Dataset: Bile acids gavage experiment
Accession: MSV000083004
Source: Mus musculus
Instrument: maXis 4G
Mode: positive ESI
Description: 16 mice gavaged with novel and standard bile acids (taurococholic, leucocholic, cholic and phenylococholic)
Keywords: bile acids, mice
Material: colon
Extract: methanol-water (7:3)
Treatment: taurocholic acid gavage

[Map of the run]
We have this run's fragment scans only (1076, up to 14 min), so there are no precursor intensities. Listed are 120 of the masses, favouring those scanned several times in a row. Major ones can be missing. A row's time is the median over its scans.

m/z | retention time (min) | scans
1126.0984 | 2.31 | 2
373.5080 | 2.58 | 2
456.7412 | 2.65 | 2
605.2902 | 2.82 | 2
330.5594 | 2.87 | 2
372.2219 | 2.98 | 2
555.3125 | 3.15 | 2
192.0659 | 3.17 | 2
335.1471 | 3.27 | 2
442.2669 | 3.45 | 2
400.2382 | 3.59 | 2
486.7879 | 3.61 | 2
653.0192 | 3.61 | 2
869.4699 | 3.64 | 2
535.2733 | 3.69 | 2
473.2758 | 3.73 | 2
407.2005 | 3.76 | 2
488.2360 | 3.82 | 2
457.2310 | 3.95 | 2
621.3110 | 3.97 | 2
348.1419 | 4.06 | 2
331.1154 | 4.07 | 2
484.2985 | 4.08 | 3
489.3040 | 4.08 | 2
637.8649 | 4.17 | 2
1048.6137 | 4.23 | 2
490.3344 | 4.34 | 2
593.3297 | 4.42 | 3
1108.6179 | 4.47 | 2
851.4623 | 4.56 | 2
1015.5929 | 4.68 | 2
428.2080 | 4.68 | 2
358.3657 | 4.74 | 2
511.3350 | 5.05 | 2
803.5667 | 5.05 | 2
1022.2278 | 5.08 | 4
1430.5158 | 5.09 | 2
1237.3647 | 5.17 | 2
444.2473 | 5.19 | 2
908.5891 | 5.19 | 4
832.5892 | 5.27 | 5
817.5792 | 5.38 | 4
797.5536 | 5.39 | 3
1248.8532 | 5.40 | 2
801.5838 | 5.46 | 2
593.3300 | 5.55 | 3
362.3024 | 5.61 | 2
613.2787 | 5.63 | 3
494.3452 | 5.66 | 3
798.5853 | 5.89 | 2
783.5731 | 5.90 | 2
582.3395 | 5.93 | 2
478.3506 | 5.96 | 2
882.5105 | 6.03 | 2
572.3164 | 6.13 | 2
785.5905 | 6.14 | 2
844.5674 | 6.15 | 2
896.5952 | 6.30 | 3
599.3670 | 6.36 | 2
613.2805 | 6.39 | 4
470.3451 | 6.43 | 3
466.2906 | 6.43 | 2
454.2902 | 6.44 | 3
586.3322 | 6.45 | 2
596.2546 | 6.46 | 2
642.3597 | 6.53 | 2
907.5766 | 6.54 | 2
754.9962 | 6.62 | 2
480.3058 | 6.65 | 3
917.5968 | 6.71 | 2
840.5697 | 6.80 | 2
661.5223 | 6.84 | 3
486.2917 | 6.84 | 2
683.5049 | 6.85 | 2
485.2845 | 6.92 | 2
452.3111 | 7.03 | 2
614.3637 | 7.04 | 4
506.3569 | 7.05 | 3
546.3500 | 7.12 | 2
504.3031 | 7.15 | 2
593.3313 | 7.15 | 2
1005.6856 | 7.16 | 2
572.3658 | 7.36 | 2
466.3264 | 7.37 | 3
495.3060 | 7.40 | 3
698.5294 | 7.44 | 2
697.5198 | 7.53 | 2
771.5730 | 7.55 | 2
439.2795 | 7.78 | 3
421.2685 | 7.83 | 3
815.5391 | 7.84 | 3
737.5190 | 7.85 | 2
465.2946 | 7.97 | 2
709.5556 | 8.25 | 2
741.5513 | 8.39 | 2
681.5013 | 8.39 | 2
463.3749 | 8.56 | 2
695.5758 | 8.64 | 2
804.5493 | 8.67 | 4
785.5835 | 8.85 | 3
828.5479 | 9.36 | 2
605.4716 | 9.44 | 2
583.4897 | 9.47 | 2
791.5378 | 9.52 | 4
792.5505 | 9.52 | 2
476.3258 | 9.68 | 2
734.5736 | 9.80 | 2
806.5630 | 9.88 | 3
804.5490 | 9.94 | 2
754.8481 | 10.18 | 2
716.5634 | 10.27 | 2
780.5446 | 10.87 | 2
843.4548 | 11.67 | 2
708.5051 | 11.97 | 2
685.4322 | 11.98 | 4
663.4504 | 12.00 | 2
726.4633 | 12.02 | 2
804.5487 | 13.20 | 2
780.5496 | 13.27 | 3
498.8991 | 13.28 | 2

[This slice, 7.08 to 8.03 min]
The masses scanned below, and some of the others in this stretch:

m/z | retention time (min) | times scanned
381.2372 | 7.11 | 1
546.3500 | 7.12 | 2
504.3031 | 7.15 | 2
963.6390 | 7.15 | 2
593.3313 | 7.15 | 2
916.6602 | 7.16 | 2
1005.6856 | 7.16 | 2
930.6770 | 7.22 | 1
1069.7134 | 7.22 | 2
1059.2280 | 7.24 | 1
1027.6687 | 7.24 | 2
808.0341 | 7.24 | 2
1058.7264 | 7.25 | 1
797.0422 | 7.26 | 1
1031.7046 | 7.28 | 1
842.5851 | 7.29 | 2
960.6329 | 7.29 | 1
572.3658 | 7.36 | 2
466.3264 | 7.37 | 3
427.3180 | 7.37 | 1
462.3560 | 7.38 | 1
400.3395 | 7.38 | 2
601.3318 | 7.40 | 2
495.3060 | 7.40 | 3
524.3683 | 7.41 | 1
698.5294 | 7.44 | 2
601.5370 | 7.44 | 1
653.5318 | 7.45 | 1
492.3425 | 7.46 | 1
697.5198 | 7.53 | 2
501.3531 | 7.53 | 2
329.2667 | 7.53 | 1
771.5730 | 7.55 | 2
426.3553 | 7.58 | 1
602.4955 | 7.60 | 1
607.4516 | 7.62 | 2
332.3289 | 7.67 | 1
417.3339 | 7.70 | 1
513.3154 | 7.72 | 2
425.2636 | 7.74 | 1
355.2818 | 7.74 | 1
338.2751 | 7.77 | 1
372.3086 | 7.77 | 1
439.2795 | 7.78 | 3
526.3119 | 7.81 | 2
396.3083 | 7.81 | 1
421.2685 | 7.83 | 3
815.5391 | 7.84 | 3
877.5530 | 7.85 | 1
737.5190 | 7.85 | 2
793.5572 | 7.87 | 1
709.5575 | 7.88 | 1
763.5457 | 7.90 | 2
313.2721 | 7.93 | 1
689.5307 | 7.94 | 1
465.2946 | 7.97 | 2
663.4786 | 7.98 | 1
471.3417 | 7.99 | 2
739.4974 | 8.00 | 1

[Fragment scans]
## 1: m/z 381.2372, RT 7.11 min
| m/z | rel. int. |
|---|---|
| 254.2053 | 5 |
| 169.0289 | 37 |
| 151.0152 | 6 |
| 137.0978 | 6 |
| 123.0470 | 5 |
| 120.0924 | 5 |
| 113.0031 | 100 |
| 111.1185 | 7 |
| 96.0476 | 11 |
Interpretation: Tentative composition C18H38O6P+. Some main peaks are unassigned, so the spectrum may be mixed.

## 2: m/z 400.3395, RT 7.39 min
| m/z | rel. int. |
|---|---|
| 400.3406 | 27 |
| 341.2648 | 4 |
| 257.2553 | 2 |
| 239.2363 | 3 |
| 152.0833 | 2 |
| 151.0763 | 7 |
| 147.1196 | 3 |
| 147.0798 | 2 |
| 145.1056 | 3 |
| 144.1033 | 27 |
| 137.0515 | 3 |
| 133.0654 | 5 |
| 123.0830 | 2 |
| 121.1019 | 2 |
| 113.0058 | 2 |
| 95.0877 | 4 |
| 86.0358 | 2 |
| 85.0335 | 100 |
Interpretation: Tentative composition C23H46NO4+. Some main peaks are unassigned, so the spectrum may be mixed.

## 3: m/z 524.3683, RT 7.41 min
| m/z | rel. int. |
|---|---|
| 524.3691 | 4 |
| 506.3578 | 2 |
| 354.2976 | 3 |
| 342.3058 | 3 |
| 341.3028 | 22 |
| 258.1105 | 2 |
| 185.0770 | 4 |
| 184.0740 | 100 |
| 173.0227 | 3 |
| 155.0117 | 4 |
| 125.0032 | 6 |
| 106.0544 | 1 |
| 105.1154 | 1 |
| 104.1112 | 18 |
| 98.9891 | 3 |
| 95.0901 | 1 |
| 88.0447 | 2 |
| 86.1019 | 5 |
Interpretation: LPC 18:0, C26H54NO7P, [M+H]+ (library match).
Assigned peaks: m/z 524.3691 C26H55NO7P+ (precursor); m/z 258.1105 C8H21NO6P+; m/z 184.0740 C5H15NO4P+

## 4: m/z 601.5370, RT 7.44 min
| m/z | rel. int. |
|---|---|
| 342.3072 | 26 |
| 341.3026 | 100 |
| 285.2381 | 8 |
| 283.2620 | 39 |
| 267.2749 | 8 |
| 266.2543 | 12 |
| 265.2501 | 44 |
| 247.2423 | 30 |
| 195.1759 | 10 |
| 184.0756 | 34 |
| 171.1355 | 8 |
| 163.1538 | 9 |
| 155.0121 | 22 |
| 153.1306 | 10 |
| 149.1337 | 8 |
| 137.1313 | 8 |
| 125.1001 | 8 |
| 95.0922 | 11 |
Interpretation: Small ions: 149.1337 C11H17+. No formula scored well. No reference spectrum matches.

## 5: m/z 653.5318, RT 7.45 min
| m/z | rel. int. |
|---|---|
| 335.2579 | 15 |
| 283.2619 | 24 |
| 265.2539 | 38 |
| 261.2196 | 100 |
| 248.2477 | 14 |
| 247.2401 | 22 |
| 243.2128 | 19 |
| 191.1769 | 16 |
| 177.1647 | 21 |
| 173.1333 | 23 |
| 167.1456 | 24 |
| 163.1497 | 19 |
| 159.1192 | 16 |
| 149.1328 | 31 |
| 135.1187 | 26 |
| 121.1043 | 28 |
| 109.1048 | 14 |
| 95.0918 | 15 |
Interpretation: Tentative composition C39H73O7+.

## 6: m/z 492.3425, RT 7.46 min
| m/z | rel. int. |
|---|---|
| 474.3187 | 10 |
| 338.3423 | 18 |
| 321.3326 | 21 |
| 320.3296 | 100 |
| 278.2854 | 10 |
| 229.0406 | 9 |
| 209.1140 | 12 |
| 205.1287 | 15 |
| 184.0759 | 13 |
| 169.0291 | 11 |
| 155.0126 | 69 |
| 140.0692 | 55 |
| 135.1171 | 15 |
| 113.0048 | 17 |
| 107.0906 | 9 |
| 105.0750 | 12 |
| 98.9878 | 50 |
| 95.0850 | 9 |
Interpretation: Tentative composition C25H51NO6P+.

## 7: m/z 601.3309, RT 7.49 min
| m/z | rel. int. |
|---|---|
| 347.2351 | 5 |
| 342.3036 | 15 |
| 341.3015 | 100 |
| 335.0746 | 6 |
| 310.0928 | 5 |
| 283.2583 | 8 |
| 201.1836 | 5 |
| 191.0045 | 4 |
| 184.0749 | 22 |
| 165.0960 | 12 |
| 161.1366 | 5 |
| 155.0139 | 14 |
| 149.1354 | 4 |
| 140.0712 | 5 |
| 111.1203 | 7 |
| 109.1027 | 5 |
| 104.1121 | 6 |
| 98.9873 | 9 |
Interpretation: Tentative composition C27H54O12P+. A better scan would help confirm this.

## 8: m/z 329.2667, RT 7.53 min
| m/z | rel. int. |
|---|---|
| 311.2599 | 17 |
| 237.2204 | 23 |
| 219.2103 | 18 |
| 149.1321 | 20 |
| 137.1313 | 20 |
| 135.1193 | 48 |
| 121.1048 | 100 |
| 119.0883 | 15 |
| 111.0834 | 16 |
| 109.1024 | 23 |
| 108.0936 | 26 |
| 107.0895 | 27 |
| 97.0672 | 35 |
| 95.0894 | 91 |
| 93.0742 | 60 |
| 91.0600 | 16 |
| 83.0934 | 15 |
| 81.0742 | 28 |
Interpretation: The ion is C19H37O4+. Some main peaks are unassigned, so the spectrum may be mixed.

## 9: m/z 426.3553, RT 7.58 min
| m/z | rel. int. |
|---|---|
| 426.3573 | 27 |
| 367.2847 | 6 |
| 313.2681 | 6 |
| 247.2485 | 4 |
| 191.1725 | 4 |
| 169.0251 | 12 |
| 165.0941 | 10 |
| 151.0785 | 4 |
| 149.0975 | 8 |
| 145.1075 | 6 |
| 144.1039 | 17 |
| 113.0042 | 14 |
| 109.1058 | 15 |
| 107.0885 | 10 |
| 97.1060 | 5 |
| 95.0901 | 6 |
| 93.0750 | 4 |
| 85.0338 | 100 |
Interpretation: The ion is C25H48NO4+. Some main peaks are unassigned, so the spectrum may be mixed.

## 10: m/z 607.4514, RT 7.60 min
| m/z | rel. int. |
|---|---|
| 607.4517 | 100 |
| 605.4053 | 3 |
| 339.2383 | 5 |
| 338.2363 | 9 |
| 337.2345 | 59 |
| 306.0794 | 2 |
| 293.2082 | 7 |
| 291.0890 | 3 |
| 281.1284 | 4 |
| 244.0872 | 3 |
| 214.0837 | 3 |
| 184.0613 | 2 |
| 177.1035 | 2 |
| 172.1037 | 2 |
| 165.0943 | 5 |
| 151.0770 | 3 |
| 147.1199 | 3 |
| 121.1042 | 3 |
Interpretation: Tentative composition C34H64NaO7+.
Assigned peaks: m/z 607.4517 C34H64NaO7+ (precursor); m/z 337.2345 C18H34NaO4+; m/z 293.2082 C16H30NaO3+

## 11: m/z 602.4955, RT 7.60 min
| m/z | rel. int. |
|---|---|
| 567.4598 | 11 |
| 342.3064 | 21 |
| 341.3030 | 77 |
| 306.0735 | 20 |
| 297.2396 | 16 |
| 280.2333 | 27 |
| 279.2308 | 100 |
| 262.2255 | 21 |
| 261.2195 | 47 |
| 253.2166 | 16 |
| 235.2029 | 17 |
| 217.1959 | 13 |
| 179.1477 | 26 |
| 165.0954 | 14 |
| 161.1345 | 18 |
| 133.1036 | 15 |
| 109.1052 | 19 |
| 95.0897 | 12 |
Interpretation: Tentative composition C34H68NO7+. A better scan would help confirm this.

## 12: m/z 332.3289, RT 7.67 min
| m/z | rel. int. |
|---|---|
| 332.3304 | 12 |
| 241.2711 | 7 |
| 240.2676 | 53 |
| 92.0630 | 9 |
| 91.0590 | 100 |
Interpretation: The ion is C23H42N+. A better scan would help confirm this. Some main peaks are unassigned, so the spectrum may be mixed.

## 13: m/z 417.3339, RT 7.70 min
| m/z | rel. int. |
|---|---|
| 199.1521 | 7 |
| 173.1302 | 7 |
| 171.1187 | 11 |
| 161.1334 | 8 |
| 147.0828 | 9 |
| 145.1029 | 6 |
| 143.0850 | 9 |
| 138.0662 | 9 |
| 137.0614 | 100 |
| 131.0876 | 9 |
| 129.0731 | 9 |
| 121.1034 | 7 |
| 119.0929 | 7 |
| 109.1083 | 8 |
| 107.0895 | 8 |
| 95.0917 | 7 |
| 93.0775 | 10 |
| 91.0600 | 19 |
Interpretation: The ion is C27H45O3+. A better scan would help confirm this. Some main peaks are unassigned, so the spectrum may be mixed.

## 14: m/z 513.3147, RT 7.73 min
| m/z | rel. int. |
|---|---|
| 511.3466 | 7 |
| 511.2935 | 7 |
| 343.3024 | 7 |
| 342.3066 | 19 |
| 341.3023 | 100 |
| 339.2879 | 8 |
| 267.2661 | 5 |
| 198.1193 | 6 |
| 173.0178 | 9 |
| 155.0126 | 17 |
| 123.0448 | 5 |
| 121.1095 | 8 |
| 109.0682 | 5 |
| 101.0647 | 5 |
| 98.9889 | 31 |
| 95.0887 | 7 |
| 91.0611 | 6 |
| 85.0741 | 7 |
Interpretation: The ion is C24H50O9P+.

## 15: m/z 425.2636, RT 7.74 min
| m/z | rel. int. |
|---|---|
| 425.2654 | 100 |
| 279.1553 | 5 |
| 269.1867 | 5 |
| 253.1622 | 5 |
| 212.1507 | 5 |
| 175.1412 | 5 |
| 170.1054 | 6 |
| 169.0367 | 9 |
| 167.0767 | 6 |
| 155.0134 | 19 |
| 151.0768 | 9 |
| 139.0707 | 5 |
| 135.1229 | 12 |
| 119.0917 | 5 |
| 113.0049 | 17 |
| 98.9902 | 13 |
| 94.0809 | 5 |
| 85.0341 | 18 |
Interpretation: Tentative composition C20H42O7P+. A better scan would help confirm this.

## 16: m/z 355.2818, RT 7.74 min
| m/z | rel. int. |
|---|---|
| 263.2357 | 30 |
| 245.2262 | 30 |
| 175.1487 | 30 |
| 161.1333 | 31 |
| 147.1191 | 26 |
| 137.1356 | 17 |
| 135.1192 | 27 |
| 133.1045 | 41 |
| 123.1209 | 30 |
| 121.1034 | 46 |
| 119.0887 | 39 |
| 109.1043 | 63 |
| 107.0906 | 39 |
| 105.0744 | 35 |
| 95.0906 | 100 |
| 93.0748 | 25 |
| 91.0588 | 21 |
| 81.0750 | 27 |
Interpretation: The ion is C21H39O4+. A better scan would help confirm this. Some main peaks are unassigned, so the spectrum may be mixed.

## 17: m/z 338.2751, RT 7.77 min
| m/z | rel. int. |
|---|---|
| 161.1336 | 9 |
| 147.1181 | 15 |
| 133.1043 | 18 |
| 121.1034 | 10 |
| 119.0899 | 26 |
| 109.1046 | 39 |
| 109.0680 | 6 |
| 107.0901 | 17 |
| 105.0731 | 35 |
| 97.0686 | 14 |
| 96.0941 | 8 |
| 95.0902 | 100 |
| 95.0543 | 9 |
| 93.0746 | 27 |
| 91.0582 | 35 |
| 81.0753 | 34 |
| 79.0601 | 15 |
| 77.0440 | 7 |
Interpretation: No formula scored well. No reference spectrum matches.

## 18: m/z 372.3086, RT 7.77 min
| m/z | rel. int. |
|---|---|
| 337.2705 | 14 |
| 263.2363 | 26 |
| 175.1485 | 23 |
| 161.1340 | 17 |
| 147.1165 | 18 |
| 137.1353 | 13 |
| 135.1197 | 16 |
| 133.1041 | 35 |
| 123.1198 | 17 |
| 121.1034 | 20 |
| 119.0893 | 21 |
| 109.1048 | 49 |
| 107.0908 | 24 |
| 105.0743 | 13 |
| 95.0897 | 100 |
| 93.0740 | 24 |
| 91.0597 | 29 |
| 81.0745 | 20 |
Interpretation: The ion is C21H42NO4+. Some main peaks are unassigned, so the spectrum may be mixed.

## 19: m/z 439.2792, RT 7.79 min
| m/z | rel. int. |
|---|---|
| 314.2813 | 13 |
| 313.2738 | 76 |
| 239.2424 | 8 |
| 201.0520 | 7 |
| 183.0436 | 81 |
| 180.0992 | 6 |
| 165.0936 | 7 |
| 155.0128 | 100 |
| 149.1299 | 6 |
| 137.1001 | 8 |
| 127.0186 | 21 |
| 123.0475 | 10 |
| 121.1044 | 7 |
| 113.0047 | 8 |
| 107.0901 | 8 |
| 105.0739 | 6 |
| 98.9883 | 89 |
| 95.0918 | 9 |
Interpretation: The ion is C21H44O7P+.

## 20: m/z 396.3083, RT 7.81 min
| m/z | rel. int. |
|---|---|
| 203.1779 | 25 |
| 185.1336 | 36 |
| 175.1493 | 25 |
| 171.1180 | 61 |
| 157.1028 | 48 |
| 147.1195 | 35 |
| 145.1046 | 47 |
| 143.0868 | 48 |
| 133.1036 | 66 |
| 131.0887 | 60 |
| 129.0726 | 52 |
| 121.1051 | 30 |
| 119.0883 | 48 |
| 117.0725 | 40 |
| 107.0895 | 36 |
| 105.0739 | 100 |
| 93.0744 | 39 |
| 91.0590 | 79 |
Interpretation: The ion is C23H42NO4+. A better scan would help confirm this. Some main peaks are unassigned, so the spectrum may be mixed.

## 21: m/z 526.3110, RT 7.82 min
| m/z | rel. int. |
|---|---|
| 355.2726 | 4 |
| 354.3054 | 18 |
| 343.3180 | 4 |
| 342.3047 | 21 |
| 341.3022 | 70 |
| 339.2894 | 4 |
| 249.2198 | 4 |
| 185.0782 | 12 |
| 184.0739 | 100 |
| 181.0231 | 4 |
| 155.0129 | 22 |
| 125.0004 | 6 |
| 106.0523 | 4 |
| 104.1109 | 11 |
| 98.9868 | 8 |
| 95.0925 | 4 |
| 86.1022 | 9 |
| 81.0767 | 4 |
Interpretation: Tentatively the lipid LPS 18:0 (C24H48NO9P, [M+H]+).
Assigned peaks: m/z 184.0739 C5H15NO4P+; m/z 125.0004 C2H6O4P+

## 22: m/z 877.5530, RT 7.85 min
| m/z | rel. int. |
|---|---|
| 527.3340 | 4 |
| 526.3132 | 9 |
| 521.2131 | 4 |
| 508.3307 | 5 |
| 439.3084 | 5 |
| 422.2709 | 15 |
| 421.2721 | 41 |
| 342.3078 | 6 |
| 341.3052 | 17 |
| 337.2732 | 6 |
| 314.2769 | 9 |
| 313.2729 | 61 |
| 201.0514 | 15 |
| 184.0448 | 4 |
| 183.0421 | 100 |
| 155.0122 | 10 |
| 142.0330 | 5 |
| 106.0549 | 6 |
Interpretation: Tentative composition C42H87O14P2+. This ion alone may not settle the call.
Assigned peaks: m/z 421.2721 C21H42O6P+; m/z 341.3052 C21H41O3+; m/z 337.2732 C21H37O3+; m/z 313.2729 C19H37O3+; m/z 183.0421 C5H12O5P+

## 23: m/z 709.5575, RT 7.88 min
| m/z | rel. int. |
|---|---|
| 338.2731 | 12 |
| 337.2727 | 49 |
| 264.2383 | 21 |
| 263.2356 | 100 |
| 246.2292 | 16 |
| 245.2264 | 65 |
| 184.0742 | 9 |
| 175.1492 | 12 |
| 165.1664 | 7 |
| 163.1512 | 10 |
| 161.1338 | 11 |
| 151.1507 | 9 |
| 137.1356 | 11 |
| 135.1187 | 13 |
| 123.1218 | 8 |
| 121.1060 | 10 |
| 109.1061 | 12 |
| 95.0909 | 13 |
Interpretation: Tentative composition C42H77O8+. A better scan would help confirm this.

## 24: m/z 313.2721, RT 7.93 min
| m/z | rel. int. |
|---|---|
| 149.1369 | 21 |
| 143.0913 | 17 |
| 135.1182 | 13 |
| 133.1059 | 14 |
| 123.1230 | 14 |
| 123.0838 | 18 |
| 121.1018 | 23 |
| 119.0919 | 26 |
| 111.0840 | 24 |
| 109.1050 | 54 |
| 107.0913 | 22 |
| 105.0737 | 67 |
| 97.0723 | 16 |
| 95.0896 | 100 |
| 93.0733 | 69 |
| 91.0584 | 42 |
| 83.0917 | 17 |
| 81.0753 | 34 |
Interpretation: Tentative composition C19H37O3+. Some main peaks are unassigned, so the spectrum may be mixed.

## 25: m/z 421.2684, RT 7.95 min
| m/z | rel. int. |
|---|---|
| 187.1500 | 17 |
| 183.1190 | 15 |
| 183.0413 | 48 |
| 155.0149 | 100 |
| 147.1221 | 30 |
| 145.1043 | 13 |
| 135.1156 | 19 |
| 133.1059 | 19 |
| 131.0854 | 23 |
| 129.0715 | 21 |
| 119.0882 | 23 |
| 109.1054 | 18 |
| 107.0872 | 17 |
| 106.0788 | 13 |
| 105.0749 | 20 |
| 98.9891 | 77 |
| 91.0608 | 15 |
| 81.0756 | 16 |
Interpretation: Small ions: 131.0854 C10H11+. No formula scored well. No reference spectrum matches.

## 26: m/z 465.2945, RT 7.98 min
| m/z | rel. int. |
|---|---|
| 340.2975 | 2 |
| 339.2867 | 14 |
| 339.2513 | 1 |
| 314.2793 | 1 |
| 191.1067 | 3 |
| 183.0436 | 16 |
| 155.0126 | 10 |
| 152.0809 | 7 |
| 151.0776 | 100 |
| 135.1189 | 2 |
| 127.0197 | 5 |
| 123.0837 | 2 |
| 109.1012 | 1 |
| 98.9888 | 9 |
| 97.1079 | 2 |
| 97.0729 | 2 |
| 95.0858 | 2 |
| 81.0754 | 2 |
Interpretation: Tentative composition C28H42NaO4+. This ion alone may not settle the call. Some main peaks are unassigned, so the spectrum may be mixed.

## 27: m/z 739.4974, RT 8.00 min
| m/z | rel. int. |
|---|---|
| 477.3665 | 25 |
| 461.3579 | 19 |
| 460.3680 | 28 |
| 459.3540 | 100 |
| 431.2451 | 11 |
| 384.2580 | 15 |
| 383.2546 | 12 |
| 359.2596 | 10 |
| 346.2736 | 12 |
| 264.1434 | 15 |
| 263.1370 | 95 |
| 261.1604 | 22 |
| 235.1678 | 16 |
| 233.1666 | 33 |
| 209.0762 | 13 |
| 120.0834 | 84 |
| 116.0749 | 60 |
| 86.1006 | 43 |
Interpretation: C42H67N4O7+; most likely C42H66N4O7 as [M+H]+. No structure assigned. Likely class: Carboxylic acids and derivatives.
Assigned peaks: m/z 477.3665 C23H49N4O6+; m/z 460.3680 C31H46N3+; m/z 459.3540 C23H47N4O5+; m/z 431.2451 C25H35O6+; m/z 383.2546 C20H35N2O5+; m/z 359.2596 C23H35O3+; m/z 261.1604 C15H21N2O2+; m/z 235.1678 C13H21N3O+•; m/z 233.1666 C14H21N2O+; m/z 209.0762 C6H13N2O6+

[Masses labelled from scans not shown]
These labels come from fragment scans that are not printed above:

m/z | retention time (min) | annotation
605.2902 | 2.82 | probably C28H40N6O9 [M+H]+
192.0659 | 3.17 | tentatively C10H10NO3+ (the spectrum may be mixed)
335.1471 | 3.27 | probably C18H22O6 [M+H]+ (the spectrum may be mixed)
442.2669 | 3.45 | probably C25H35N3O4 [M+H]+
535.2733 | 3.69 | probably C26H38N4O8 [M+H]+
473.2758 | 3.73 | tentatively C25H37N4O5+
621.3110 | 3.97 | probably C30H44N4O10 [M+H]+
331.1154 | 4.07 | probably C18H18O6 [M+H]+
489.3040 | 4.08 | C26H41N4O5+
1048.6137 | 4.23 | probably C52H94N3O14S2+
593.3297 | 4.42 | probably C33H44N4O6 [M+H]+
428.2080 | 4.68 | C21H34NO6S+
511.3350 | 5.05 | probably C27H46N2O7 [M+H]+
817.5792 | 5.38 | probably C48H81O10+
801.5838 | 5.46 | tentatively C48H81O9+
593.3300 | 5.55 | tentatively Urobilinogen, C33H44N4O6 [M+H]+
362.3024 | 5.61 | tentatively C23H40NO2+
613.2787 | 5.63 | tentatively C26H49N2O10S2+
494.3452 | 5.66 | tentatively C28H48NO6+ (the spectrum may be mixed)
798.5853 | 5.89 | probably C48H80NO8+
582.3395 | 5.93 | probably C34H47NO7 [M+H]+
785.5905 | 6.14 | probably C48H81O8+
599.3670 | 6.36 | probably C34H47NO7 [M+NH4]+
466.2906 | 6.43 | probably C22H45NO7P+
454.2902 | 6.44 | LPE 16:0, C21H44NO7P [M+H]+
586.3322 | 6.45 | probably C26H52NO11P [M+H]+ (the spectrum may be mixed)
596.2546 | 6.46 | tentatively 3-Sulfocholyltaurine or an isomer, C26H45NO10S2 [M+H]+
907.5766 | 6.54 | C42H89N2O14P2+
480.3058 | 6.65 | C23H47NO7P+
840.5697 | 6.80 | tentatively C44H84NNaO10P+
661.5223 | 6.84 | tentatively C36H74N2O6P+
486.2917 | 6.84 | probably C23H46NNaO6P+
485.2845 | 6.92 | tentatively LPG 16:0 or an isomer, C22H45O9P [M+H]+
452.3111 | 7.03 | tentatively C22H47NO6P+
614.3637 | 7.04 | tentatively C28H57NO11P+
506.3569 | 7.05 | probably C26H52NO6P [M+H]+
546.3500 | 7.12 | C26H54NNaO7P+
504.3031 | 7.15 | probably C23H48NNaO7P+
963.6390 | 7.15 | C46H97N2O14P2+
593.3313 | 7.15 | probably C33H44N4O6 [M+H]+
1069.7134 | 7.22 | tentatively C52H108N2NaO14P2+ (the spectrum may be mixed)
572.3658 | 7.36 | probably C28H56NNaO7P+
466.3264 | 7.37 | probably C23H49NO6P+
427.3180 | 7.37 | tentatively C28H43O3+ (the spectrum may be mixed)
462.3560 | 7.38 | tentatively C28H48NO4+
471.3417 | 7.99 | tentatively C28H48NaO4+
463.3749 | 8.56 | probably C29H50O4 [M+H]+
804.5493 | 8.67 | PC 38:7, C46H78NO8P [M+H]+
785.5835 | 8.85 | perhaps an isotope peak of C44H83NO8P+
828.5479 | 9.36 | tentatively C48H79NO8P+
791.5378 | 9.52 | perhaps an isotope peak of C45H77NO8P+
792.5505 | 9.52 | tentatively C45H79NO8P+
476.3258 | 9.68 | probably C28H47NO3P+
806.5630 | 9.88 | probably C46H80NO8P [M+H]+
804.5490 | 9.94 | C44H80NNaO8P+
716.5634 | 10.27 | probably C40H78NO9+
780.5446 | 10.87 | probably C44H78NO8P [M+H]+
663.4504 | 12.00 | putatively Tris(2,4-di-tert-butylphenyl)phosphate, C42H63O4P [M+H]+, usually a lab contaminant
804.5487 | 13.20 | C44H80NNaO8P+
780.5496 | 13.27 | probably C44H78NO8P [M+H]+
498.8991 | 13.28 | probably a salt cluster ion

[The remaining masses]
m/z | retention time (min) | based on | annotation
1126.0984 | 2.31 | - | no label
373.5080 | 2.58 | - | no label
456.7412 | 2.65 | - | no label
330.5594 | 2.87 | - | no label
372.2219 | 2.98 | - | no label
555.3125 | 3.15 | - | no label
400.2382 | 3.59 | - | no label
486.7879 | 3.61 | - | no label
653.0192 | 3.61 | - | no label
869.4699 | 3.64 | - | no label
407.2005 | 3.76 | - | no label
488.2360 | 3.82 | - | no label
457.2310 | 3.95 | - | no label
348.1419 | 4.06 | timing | probably [M+NH4]+ of the molecule that gives 331.1154 (C18H18O6)
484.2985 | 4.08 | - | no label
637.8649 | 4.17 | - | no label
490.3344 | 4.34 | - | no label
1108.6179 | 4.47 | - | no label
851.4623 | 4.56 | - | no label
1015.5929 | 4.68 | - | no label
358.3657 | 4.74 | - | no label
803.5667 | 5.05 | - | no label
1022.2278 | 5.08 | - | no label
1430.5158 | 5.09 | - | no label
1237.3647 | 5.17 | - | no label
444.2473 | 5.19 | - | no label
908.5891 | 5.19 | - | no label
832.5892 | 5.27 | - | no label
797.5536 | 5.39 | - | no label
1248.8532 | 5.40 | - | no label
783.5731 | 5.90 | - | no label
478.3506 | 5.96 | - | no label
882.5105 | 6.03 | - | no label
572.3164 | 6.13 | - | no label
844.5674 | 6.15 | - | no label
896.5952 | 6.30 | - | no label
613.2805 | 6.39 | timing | probably [M+NH4]+ of the molecule that gives 596.2546 (tentatively 3-Sulfocholyltaurine or an isomer)
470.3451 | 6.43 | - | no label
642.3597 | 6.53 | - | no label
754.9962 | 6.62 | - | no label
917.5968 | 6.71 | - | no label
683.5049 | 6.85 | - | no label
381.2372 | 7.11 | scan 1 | tentatively C18H38O6P+ (the spectrum may be mixed)
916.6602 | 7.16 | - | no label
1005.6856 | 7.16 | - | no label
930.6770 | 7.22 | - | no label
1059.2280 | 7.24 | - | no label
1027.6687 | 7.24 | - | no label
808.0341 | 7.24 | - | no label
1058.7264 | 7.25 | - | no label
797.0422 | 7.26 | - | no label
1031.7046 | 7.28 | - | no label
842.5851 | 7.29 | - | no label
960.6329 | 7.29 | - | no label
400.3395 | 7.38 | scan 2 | tentatively C23H46NO4+ (the spectrum may be mixed)
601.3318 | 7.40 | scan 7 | tentatively C27H54O12P+
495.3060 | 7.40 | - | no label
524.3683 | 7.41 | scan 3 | putatively LPC 18:0, C26H54NO7P [M+H]+
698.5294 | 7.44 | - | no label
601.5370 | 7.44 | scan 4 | no label
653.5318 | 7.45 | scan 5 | tentatively C39H73O7+
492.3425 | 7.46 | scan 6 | tentatively C25H51NO6P+
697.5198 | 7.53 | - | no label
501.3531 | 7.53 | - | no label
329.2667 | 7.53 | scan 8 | probably C19H37O4+ (the spectrum may be mixed)
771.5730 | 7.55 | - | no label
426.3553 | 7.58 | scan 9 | probably C25H48NO4+ (the spectrum may be mixed)
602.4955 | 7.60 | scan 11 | tentatively C34H68NO7+
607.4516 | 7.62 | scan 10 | tentatively C34H64NaO7+
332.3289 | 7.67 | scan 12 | probably C23H42N+ (the spectrum may be mixed)
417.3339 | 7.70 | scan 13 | probably C27H45O3+ (the spectrum may be mixed)
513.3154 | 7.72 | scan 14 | probably C24H50O9P+
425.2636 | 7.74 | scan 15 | tentatively C20H42O7P+
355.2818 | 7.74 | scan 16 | probably C21H39O4+ (the spectrum may be mixed)
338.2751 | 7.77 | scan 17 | no label
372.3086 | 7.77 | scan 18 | probably C21H42NO4+ (the spectrum may be mixed)
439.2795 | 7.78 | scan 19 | probably C21H44O7P+
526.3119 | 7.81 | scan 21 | tentatively LPS 18:0, C24H48NO9P [M+H]+
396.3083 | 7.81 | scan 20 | probably C23H42NO4+ (the spectrum may be mixed)
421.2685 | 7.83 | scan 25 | no label
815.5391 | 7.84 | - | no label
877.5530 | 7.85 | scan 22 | tentatively C42H87O14P2+
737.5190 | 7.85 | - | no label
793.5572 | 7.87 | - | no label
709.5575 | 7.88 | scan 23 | tentatively C42H77O8+
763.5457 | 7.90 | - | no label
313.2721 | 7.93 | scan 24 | tentatively C19H37O3+ (the spectrum may be mixed)
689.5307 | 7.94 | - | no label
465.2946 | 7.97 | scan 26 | tentatively C28H42NaO4+ (the spectrum may be mixed)
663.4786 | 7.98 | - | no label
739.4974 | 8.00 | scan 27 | probably C42H66N4O7 [M+H]+
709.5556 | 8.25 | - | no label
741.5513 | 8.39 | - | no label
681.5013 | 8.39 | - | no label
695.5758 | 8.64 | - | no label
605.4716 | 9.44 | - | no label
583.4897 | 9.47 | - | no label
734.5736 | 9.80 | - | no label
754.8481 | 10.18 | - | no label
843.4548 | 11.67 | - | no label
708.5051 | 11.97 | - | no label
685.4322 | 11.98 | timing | probably [M+Na]+ of the molecule that gives 663.4504 (putatively Tris(2,4-di-tert-butylphenyl)phosphate), usually a lab contaminant
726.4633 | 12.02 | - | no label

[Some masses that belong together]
- At 4.07 min, 2 masses probably come from one molecule, C18H18O6: 331.1154 [M+H]+ and 348.1419 [M+NH4]+.
- At 6.46 min, 2 masses probably come from one molecule, tentatively 3-Sulfocholyltaurine or an isomer (C26H45NO10S2): 596.2546 [M+H]+ and 613.2805 [M+NH4]+.
- At 12.00 min, 2 masses probably come from one molecule, putatively Tris(2,4-di-tert-butylphenyl)phosphate (C42H63O4P), usually a lab contaminant: 663.4504 [M+H]+ and 685.4322 [M+Na]+.